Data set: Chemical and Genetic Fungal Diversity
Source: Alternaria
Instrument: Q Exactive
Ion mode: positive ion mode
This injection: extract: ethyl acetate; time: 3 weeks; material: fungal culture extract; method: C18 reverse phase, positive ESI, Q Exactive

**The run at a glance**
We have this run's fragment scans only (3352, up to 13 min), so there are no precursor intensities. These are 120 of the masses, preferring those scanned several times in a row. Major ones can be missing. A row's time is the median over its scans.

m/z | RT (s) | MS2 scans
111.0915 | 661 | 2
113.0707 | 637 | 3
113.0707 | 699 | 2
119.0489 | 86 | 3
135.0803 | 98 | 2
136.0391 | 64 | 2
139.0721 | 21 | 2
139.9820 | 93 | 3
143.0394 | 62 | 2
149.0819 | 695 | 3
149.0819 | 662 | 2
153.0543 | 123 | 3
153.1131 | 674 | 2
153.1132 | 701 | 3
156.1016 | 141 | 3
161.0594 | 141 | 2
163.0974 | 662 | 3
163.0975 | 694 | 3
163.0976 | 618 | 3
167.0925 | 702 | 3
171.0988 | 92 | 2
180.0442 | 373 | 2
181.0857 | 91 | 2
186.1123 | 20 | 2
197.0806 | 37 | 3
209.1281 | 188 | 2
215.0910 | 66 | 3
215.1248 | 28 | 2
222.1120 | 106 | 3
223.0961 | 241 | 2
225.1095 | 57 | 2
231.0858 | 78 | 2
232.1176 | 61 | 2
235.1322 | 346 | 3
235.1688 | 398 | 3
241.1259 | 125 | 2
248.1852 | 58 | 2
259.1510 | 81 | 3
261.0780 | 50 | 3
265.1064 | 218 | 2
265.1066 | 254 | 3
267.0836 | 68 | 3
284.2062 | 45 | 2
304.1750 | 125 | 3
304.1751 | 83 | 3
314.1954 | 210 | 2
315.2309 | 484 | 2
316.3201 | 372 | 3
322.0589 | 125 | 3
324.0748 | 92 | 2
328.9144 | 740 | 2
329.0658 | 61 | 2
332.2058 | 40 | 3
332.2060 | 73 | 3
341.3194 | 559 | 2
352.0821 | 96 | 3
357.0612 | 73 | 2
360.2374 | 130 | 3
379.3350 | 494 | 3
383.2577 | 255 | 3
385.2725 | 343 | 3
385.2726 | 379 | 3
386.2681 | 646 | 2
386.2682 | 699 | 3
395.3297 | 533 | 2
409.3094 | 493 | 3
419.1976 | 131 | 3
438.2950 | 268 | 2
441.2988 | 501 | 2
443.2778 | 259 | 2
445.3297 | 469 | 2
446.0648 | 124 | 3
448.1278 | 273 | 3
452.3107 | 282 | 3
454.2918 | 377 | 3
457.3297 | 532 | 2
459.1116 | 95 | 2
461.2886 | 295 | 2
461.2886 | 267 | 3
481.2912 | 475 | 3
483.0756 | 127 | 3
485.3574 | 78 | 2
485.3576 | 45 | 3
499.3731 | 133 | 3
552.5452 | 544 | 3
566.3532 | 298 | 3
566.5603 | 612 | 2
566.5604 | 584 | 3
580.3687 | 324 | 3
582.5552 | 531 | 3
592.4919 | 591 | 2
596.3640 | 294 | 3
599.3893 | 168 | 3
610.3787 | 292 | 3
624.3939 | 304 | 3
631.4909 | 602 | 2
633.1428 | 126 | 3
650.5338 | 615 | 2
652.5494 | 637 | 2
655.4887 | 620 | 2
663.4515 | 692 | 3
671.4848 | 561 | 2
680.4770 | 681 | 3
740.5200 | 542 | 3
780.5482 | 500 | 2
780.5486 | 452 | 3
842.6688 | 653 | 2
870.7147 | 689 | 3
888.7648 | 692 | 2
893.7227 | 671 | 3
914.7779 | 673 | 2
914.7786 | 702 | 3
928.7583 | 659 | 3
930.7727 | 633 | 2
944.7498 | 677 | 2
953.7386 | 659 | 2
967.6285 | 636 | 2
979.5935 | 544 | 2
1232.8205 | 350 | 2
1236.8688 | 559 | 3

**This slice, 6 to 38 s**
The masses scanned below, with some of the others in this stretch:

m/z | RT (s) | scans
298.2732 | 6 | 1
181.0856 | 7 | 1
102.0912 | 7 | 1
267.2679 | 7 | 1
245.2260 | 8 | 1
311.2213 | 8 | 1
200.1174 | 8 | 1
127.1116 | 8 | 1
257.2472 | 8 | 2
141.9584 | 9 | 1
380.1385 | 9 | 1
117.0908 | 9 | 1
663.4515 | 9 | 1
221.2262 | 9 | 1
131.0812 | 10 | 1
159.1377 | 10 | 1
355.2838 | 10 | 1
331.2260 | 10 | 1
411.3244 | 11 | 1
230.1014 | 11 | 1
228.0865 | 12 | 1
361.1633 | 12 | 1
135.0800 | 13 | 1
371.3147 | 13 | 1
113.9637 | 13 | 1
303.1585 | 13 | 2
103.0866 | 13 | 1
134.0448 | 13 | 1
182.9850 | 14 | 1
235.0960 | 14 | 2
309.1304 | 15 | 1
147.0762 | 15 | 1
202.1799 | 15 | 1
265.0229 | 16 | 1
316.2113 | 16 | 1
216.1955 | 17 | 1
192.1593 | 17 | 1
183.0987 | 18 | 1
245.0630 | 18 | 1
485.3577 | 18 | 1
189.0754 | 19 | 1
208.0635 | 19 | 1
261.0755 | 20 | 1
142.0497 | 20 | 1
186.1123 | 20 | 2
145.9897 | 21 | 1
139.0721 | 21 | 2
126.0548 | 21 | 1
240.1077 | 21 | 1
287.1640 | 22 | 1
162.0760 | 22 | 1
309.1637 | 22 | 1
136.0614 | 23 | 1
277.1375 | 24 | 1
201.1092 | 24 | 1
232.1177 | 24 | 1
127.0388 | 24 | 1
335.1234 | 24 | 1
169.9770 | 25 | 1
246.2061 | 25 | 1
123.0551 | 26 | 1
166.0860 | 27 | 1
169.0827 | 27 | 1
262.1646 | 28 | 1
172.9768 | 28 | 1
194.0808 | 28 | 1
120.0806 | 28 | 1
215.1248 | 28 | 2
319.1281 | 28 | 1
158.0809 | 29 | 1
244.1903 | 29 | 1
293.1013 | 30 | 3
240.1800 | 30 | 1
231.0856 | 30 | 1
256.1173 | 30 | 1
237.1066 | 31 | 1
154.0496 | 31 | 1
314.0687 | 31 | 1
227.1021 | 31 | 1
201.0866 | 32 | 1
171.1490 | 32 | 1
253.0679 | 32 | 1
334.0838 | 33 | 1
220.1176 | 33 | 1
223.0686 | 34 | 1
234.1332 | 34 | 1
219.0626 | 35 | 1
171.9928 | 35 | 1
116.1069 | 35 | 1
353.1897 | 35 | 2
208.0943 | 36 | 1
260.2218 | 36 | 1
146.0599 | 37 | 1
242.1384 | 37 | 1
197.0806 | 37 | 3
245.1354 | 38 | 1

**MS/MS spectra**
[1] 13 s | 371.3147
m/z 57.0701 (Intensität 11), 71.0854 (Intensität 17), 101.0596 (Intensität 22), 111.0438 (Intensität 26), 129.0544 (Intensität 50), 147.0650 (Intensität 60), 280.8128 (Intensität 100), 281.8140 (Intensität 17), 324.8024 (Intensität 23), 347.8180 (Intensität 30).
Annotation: The ion is C22H43O4+.
Fragment ions:
147.0650 C6H11O4+
129.0544 C6H9O3+
111.0438 C6H7O2+
101.0596 C5H9O2+
71.0854 C5H11+
57.0701 C4H9+

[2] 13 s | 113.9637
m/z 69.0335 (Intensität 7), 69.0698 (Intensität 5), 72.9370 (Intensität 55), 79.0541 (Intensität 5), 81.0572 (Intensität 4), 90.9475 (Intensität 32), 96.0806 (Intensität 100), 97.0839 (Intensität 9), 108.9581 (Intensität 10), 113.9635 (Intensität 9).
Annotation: Probably not a sample metabolite as such: iron adduct ion, FeC2H4NO+. A better scan would help confirm this.

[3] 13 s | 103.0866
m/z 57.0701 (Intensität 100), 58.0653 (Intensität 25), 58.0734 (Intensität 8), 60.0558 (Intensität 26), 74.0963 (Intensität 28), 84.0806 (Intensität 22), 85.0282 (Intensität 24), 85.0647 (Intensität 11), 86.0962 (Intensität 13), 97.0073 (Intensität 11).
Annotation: The ion is C4H11N2O+. A better scan would help confirm this.

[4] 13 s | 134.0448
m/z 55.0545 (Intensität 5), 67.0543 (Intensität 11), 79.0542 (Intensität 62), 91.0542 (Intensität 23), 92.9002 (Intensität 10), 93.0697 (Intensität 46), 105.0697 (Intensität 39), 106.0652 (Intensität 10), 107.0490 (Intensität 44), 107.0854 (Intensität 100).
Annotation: Tentative composition C4H8NO4+. A better scan would help confirm this. Much of the strong signal is not assigned to this ion.

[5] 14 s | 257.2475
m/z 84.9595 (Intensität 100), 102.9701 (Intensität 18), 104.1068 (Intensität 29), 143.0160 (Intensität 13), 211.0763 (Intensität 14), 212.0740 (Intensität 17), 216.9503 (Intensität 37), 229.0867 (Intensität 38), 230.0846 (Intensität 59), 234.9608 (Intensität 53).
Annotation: Tentative composition C16H33O2+. A better scan would help confirm this. Much of the strong signal is not assigned to this ion.

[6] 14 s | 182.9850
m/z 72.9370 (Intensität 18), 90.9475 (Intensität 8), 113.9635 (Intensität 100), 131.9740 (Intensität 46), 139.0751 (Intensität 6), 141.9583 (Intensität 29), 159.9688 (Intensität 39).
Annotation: Reads as inorganic or metal-containing ion.

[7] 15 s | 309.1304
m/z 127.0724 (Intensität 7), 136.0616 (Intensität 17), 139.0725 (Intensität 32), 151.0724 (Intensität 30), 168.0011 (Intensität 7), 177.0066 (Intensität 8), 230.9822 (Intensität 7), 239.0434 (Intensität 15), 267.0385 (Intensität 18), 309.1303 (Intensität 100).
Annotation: Likely NECA, CCNC(=O)C1OC(n2cnc3c(N)ncnc32)C(O)C1O or a close isomer (C12H16N6O4, [M+H]+).

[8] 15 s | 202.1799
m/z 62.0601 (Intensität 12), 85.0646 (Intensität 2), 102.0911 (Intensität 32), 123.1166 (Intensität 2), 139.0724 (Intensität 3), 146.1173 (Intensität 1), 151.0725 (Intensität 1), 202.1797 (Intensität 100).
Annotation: [M+H]+ of C11H23NO2, probably 4-Hydroxy-1-(2-hydroxyethyl)-2,2,6,6-tetramethylpiperidine, CC1(C)CC(O)CC(C)(C)N1CCO.
Fragment ions:
202.1797 C11H24NO2+ (precursor)
146.1173 C7H16NO2+
123.1166 C9H15+
102.0911 C5H12NO+
85.0646 C5H9O+
62.0601 C2H8NO+
Structure candidates for C11H23NO2 [M+H]+, most likely first:
0.78 4-Hydroxy-1-(2-hydroxyethyl)-2,2,6,6-tetramethylpiperidine, CC1(C)CC(O)CC(C)(C)N1CCO
0.04 1-(2-hydroxyethyl)-2,2,5,6-tetramethylpiperidin-4-ol, CC1C(O)CC(C)(C)N(CCO)C1C
0.04 1-(2-hydroxyethyl)-2,2,5,5-tetramethylpiperidin-4-ol, CC1(C)CN(CCO)C(C)(C)CC1O
0.14 something else

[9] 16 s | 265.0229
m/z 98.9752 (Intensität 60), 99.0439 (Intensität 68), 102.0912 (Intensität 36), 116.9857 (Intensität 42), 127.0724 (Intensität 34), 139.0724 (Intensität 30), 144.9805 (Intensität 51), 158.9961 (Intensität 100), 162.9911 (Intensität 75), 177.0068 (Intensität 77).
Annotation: Probably not a sample metabolite as such: calcium adduct ion, CaC7H13O8+.

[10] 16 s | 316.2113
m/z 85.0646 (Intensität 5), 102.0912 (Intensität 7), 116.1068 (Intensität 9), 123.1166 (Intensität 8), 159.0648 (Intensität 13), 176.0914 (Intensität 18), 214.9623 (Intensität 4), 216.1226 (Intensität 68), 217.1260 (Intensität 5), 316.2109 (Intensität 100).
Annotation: [M+H]+ of C16H29NO5; best candidate, uncertain: COC(=O)CCC(=O)OCCN1C(C)(C)CC(O)CC1(C)C.
Fragment ions:
316.2109 C16H30NO5+ (precursor)
216.1226 C10H18NO4+
176.0914 C7H14NO4+
159.0648 C7H11O4+
123.1166 C9H15+
116.1068 C6H14NO+
102.0912 C5H12NO+
85.0646 C5H9O+
Structure candidates for C16H29NO5 [M+H]+, most likely first:
0.64 COC(=O)CCC(=O)OCCN1C(C)(C)CC(O)CC1(C)C
0.06 C=C(CC(=O)OC)OOCCN1C(C)(C)CC(O)CC1(C)C
0.03 COC(=O)CCC(=O)OCCN1C(C)(C)CCC(O)C1(C)C
0.27 something else

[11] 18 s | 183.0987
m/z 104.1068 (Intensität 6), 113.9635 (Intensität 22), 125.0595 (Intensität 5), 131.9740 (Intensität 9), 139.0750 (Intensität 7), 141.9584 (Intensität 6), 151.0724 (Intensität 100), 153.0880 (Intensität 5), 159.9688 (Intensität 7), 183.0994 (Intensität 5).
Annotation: Tentative composition C6H11N6O+. Possibly formed in the source.

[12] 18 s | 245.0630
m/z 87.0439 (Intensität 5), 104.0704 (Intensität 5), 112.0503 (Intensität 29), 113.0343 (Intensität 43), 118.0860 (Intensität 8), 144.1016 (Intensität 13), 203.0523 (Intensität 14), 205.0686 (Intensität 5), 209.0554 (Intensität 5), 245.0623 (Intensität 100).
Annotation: Precursor loses C2H2O to 203.0523. Low-mass fragments fit 113.0343 C4H5N2O2+, 112.0503 C4H6N3O+, 87.0439 C4H7O2+.

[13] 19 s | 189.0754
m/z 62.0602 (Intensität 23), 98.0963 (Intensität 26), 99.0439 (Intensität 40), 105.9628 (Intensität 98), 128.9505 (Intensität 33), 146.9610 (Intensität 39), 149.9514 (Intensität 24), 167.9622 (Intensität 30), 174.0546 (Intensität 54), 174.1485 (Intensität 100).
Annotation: The ion is C8H13O5+. A better scan would help confirm this. Much of the strong signal is not assigned to this ion.

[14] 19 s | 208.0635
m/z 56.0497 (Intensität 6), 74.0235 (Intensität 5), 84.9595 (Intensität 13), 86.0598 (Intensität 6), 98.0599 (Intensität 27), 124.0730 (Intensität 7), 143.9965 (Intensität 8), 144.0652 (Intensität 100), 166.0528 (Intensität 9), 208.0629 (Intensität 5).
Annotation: C7H14NO4S+; most likely C7H13NO4S as [M+H]+. No structure assigned. Likely class: Carboxylic acids and derivatives.
Fragment ions:
208.0629 C7H14NO4S+ (precursor)
166.0528 C5H12NO3S+
144.0652 C6H10NO3+
98.0599 C5H8NO+
86.0598 C4H8NO+
74.0235 C2H4NO2+
56.0497 C3H6N+
Structure candidates for C7H13NO4S [M+H]+, most likely first:
0.46 N-Acetylmethionine sulfoxide, CC(=O)NC(CCS(C)=O)C(=O)O
0.54 something else

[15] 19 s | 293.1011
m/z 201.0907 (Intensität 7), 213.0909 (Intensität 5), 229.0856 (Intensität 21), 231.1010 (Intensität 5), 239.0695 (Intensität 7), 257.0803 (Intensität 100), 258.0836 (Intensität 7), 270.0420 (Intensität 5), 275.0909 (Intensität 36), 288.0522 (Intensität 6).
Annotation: Formula C15H16O6, ion [M+H]+. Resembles Altenuene (COc1cc(O)c2c(c1)C1=CC(O)C(O)CC1(C)OC2=O) but not peak for peak; possibly an isomer. Class: Benzopyrans.
Fragment ions:
275.0909 C15H15O5+
257.0803 C15H13O4+
239.0695 C15H11O3+
231.1010 C14H15O3+
229.0856 C14H13O3+
213.0909 C14H13O2+
201.0907 C13H13O2+

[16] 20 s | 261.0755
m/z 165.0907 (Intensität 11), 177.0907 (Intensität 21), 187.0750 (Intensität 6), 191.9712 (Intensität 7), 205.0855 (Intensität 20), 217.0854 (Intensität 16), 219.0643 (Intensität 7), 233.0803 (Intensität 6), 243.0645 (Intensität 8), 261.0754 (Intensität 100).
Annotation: The ion is best explained as C14H13O5+.
Fragment ions:
261.0754 C14H13O5+ (precursor)
243.0645 C14H11O4+
233.0803 C13H13O4+
219.0643 C12H11O4+
217.0854 C13H13O3+
205.0855 C12H13O3+
187.0750 C12H11O2+
177.0907 C11H13O2+

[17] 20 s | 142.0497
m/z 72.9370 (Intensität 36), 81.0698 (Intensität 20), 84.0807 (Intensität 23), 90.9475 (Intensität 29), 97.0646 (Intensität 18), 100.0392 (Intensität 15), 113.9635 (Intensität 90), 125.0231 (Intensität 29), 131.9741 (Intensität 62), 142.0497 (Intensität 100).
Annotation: The ion is C6H8NO3+. A better scan would help confirm this. Much of the strong signal is not assigned to this ion.

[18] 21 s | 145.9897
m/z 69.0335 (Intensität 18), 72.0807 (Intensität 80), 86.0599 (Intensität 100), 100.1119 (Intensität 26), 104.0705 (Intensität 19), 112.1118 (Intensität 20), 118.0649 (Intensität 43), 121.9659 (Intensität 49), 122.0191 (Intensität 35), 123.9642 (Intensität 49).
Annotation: Unknown.

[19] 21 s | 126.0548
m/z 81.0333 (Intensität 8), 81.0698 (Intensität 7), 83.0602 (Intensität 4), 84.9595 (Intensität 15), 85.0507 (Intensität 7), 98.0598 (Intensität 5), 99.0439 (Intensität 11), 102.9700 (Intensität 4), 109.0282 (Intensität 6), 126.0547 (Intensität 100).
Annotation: The ion is C6H8NO2+.
Fragment ions:
126.0547 C6H8NO2+ (precursor)
109.0282 C6H5O2+
99.0439 C5H7O2+
98.0598 C5H8NO+
81.0333 C5H5O+

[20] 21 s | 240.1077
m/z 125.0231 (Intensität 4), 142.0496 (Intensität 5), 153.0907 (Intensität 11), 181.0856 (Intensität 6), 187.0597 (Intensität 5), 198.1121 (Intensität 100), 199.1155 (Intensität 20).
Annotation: Tentative composition C8H18NO7+. The call may need more than this one scan. Much of the strong signal is not assigned to this ion.

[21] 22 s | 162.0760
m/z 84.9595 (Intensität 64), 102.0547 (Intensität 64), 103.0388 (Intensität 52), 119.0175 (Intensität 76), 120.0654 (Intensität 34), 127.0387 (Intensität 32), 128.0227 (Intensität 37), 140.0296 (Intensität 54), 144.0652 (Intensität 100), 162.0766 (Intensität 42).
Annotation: C6H12NO4+; most likely C6H11NO4 as [M+H]+. No structure assigned.

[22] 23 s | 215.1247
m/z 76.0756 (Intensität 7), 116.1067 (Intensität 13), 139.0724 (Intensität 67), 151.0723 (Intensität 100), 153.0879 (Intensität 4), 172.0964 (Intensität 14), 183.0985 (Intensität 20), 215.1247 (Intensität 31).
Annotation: [M+H]+ of C7H14N6O2; best candidate, uncertain: 2-N,4-N-bis(methoxymethyl)-1,3,5-triazine-2,4,6-triamine, COCNc1nc(N)nc(NCOC)n1. Likely class: Triazines.
Fragment ions:
215.1247 C7H15N6O2+ (precursor)
183.0985 C6H11N6O+
76.0756 C3H10NO+
Structure candidates for C7H14N6O2 [M+H]+, most likely first:
0.67 2-N,4-N-bis(methoxymethyl)-1,3,5-triazine-2,4,6-triamine, COCNc1nc(N)nc(NCOC)n1
0.10 2-N,2-N-bis(methoxymethyl)-1,3,5-triazine-2,4,6-triamine, COCN(COC)c1nc(N)nc(N)n1
0.23 something else

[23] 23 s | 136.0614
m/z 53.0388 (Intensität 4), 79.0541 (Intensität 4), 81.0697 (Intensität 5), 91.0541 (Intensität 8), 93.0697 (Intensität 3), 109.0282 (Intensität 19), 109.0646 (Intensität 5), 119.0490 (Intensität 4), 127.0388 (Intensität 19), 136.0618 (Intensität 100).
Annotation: Tentative composition C5H6N5+.

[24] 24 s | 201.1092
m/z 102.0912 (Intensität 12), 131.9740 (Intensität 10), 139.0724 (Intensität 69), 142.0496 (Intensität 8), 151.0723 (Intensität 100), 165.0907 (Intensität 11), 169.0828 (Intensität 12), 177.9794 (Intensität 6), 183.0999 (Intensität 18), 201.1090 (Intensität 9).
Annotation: C6H13N6O2+; most likely C6H12N6O2 as [M+H]+. No structure assigned. A better scan would help confirm this.
Structure candidates for C6H12N6O2 [M+H]+, most likely first:
0.17 COCNc1nc(N)nc(NCO)n1
0.83 something else

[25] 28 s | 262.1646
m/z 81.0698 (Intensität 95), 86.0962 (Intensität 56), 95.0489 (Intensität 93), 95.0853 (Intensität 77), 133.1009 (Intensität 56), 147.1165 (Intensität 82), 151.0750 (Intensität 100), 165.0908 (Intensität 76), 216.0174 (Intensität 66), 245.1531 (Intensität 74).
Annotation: Tentative composition C12H24NO5+. A better scan would help confirm this.
Fragment ions:
165.0908 C10H13O2+
151.0750 C9H11O2+
147.1165 C11H15+
133.1009 C10H13+
95.0853 C7H11+
95.0489 C6H7O+
86.0962 C5H12N+
81.0698 C6H9+

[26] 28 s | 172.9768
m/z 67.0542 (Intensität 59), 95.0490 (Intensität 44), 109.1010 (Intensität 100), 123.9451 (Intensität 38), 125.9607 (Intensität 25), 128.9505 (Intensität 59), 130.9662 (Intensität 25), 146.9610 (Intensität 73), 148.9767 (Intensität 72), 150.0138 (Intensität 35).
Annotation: Probably not a sample metabolite as such: iron adduct ion, FeC4H7NO3+.

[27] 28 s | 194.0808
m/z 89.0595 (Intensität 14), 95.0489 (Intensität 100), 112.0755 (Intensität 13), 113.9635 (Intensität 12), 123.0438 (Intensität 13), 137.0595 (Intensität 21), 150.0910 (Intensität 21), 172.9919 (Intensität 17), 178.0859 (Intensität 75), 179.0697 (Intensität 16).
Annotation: The ion is C10H12NO3+. A better scan would help confirm this.
Fragment ions:
150.0910 C9H12NO+
137.0595 C8H9O2+
123.0438 C7H7O2+
112.0755 C6H10NO+
95.0489 C6H7O+
89.0595 C4H9O2+

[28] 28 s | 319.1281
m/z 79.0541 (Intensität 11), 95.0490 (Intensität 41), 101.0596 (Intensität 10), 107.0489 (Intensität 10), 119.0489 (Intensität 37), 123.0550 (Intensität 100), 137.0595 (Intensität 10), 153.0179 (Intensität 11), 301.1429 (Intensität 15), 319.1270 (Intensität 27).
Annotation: Tentative composition C16H19N2O5+. Another ion of the same compound would help confirm this.
Fragment ions:
319.1270 C16H19N2O5+ (precursor)
153.0179 C7H5O4+
137.0595 C8H9O2+
123.0550 C6H7N2O+
119.0489 C8H7O+
107.0489 C7H7O+
101.0596 C5H9O2+
95.0490 C6H7O+
79.0541 C6H7+

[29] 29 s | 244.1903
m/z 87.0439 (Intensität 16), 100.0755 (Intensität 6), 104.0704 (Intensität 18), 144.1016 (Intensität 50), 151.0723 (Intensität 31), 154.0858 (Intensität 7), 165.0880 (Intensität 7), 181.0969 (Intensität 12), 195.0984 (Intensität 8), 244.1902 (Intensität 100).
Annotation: C13H26NO3+; most likely C13H25NO3 as [M+H]+. No structure assigned.
Fragment ions:
244.1902 C13H26NO3+ (precursor)
144.1016 C7H14NO2+
104.0704 C4H10NO2+
100.0755 C5H10NO+
87.0439 C4H7O2+
Structure candidates for C13H25NO3 [M+H]+, most likely first:
0.09 CC(=O)OCCN1C(C)(C)CC(O)CC1(C)C (in silico)
0.03 CC1(C)CC(O)CC(C)(C)N1CCCC(=O)O
0.88 something else

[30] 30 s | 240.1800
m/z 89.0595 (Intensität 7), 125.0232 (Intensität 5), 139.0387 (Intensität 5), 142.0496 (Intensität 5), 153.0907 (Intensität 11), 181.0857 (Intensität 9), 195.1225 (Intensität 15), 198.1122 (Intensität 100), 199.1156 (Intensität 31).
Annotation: Tentative composition C10H26NO5+. A better scan would help confirm this. Much of the strong signal is not assigned to this ion.

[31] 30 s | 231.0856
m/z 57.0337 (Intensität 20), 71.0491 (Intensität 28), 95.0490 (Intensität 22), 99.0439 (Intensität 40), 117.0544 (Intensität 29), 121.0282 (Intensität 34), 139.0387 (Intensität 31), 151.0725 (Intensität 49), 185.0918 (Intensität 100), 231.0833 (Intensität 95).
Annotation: Precursor loses C5H8O4 to 99.0439. Low-mass fragments fit 139.0387 C7H7O3+, 117.0544 C5H9O3+, 99.0439 C5H7O2+, 95.0490 C6H7O+, 71.0491 C4H7O+, 57.0337 C3H5O+.

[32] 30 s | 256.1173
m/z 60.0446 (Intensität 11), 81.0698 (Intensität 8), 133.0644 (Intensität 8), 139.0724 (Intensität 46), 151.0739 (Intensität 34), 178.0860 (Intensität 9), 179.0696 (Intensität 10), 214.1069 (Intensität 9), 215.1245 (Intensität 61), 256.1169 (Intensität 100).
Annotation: The ion is C12H18NO5+.

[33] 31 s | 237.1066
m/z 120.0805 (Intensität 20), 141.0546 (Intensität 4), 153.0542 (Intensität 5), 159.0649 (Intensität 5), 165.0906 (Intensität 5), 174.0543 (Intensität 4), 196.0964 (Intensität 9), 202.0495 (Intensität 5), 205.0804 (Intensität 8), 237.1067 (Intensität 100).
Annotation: Appears at about the same time as scan 22, and the two masses fit one molecule, C7H14N6O2, as [M+H]+ there and [M+Na]+ here. Without that clue: Precursor loses CH4O to 205.0804. Low-mass fragments fit 159.0649 C7H11O4+, 120.0805 C8H10N+. Commonly read as 120.0805 (phenylalanine immonium), though other structures fit.

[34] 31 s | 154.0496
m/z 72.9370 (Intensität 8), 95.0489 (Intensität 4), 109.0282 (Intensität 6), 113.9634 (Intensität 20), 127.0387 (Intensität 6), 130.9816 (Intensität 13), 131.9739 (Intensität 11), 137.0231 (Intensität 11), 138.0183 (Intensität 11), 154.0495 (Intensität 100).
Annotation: The ion is C7H8NO3+. A better scan would help confirm this.

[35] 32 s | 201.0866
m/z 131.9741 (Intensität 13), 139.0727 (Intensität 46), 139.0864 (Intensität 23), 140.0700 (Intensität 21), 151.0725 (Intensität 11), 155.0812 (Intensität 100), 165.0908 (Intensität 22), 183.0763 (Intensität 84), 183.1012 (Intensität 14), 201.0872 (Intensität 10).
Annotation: C8H13N2O4+; most likely C8H12N2O4 as [M+H]+. No structure assigned.
Fragment ions:
201.0872 C8H13N2O4+ (precursor)
183.0763 C8H11N2O3+
155.0812 C7H11N2O2+
140.0700 C7H10NO2+
139.0864 C7H11N2O+

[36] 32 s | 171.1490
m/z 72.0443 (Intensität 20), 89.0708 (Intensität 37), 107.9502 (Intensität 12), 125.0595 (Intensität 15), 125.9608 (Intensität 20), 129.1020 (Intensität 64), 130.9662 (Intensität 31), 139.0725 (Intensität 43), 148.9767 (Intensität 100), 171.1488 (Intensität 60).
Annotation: C9H19N2O+; most likely C9H18N2O as [M+H]+. No structure assigned. Much of the strong signal is not assigned to this ion.

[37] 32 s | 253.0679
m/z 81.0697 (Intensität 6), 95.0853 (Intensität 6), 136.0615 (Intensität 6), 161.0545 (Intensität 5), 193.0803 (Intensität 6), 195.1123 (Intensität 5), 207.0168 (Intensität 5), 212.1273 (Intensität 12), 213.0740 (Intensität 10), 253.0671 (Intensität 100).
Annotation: Low-mass fragments fit 136.0615 C5H6N5+, 95.0853 C7H11+, 81.0697 C6H9+. Commonly read as 136.0615 (protonated adenine), though other structures fit.

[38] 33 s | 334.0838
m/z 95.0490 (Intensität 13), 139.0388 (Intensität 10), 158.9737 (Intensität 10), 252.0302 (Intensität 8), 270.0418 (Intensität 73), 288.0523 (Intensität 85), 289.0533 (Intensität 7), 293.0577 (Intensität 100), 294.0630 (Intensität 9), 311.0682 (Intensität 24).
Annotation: Low-mass fragments fit 139.0388 C7H7O3+, 95.0490 C6H7O+.

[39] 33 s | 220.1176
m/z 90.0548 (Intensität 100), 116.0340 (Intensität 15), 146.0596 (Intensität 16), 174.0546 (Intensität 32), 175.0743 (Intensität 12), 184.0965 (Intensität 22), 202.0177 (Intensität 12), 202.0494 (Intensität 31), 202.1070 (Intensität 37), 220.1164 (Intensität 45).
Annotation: Likely pantothenic acid, CC(C)(CO)C(O)C(=O)NCCC(=O)O or a close isomer (C9H17NO5, [M+H]+).
Fragment ions:
220.1164 C9H18NO5+ (precursor)
202.1070 C9H16NO4+
184.0965 C9H14NO3+
116.0340 C4H6NO3+
90.0548 C3H8NO2+
Structure candidates for C9H17NO5 [M+H]+, most likely first:
0.48 pantothenic acid, CC(C)(CO)C(O)C(=O)NCCC(=O)O
0.04 3-[(2,4-dihydroxy-4-methylpentanoyl)amino]propanoic acid, CC(C)(O)CC(O)C(=O)NCCC(=O)O
0.03 CC(C)(CO)C(O)C(=O)OCCC(N)=O
0.45 something else

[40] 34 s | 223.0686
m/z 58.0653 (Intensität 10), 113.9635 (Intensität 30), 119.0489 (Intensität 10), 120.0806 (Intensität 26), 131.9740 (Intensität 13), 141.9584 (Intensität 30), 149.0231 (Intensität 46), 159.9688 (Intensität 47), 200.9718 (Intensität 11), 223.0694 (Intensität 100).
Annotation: Comes out with scan 35, and together they fit one molecule, C8H12N2O4, as [M+H]+ there and [M+Na]+ here. That would make the ion C8H12N2NaO4+.

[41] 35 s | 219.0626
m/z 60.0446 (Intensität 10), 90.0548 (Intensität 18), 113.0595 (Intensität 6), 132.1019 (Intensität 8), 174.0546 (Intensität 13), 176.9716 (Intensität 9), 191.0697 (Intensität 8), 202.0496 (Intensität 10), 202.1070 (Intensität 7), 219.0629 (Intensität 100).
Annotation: Low-mass fragments fit 113.0595 C6H9O2+, 90.0548 C3H8NO2+, 60.0446 C2H6NO+.

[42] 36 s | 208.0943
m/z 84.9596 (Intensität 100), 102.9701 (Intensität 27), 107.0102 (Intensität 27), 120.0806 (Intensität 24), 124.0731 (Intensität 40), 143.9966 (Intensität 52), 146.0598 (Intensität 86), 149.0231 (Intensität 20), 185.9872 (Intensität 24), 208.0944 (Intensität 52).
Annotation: The ion is C9H15NNaO3+. Another ion of the same compound would help confirm this.

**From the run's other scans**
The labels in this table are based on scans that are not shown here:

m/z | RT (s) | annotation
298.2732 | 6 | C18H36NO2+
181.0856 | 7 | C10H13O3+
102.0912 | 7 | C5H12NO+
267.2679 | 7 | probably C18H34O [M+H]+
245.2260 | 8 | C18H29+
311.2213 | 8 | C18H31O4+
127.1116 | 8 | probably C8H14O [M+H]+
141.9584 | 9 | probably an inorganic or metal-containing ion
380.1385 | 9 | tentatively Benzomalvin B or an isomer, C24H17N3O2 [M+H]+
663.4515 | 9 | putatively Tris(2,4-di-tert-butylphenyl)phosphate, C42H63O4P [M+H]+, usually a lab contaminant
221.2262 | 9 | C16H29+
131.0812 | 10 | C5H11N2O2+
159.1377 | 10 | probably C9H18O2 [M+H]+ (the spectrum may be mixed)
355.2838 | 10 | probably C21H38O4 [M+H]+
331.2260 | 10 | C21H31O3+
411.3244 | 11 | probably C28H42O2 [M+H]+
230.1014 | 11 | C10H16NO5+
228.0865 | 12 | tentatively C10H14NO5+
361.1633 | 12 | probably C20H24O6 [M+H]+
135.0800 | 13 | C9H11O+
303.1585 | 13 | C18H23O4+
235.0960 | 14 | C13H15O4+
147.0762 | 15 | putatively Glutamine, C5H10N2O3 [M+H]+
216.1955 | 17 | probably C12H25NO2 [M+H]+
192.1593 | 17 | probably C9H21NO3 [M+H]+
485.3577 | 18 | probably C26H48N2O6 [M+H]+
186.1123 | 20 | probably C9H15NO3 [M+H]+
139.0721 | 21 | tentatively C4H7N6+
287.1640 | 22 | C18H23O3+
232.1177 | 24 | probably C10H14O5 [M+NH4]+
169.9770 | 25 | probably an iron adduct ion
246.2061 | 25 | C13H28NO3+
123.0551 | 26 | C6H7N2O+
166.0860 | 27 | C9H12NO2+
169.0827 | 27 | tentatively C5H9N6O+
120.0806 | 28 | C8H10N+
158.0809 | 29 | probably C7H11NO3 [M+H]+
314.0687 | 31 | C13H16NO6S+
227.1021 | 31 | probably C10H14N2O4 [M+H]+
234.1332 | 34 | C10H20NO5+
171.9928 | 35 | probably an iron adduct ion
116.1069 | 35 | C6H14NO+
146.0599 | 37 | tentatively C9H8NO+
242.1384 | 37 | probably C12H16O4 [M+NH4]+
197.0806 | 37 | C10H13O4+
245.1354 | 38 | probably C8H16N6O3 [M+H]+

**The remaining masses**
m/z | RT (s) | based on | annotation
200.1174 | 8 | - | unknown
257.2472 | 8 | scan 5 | tentatively C16H33O2+ (the spectrum may be mixed)
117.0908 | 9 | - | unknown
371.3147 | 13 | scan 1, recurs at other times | C22H43O4+ (perhaps background, or a peak's tail)
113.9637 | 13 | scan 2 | probably an iron adduct ion
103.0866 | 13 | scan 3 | probably C4H11N2O+
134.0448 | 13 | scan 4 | tentatively C4H8NO4+ (the spectrum may be mixed)
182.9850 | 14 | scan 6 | probably an inorganic or metal-containing ion
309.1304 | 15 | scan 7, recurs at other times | likely NECA or an isomer, C12H16N6O4 [M+H]+ (perhaps background, or a peak's tail)
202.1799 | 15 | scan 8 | likely 4-Hydroxy-1-(2-hydroxyethyl)-2,2,6,6-tetramethylpiperidine, C11H23NO2 [M+H]+, usually a lab contaminant
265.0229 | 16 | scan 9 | probably a calcium adduct ion
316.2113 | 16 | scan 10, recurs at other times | tentatively COC(=O)CCC(=O)OCCN1C(C)(C)CC(O)CC1(C)C, C16H29NO5 [M+H]+, usually a lab contaminant (perhaps background, or a peak's tail)
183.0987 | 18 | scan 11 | tentatively C6H11N6O+
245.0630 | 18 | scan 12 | unknown
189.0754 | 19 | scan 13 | probably C8H13O5+ (the spectrum may be mixed)
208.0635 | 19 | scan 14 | probably C7H13NO4S [M+H]+
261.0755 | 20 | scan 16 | C14H13O5+
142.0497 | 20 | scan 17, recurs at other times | probably C6H8NO3+ (the spectrum may be mixed) (perhaps background, or a peak's tail)
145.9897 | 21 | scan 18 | unknown
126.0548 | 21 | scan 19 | C6H8NO2+
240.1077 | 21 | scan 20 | tentatively C8H18NO7+ (the spectrum may be mixed)
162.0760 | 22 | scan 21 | probably C6H11NO4 [M+H]+
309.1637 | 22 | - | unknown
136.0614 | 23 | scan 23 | tentatively C5H6N5+
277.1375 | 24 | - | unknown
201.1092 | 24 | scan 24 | probably C6H12N6O2 [M+H]+
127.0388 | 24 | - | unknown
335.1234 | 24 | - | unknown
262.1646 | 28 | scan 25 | tentatively C12H24NO5+
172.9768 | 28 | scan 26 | probably an iron adduct ion
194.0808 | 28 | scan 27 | probably C10H12NO3+
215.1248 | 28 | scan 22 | tentatively 2-N,4-N-bis(methoxymethyl)-1,3,5-triazine-2,4,6-triamine, C7H14N6O2 [M+H]+, usually a lab contaminant
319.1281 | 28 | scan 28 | tentatively C16H19N2O5+
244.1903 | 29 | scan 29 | probably C13H25NO3 [M+H]+
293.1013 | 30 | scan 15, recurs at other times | tentatively Altenuene or an isomer, C15H16O6 [M+H]+ (perhaps background, or a peak's tail)
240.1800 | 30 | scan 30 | tentatively C10H26NO5+ (the spectrum may be mixed)
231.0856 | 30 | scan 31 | unknown
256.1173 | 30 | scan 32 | probably C12H18NO5+
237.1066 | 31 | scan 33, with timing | probably [M+Na]+ of the molecule that gives 215.1248 (C7H14N6O2), usually a lab contaminant
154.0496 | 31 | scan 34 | probably C7H8NO3+
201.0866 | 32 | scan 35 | probably C8H12N2O4 [M+H]+
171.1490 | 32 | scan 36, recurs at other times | probably C9H18N2O [M+H]+ (the spectrum may be mixed) (perhaps background, or a peak's tail)
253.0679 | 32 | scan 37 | unknown
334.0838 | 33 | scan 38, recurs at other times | unknown (perhaps background, or a peak's tail)
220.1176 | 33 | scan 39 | likely pantothenic acid or an isomer, C9H17NO5 [M+H]+
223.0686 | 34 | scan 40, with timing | probably [M+Na]+ of the molecule that gives 201.0866 (C8H12N2O4)
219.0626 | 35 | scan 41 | unknown
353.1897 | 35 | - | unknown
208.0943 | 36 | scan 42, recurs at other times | probably C9H15NNaO3+ (perhaps background, or a peak's tail)
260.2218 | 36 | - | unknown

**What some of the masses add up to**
- At 28 s, 2 masses probably come from one molecule, tentatively 2-N,4-N-bis(methoxymethyl)-1,3,5-triazine-2,4,6-triamine (C7H14N6O2), usually a lab contaminant: 215.1248 [M+H]+ and 237.1066 [M+Na]+.
- At 32 s, 2 masses probably come from one molecule, C8H12N2O4: 201.0866 [M+H]+ and 223.0686 [M+Na]+.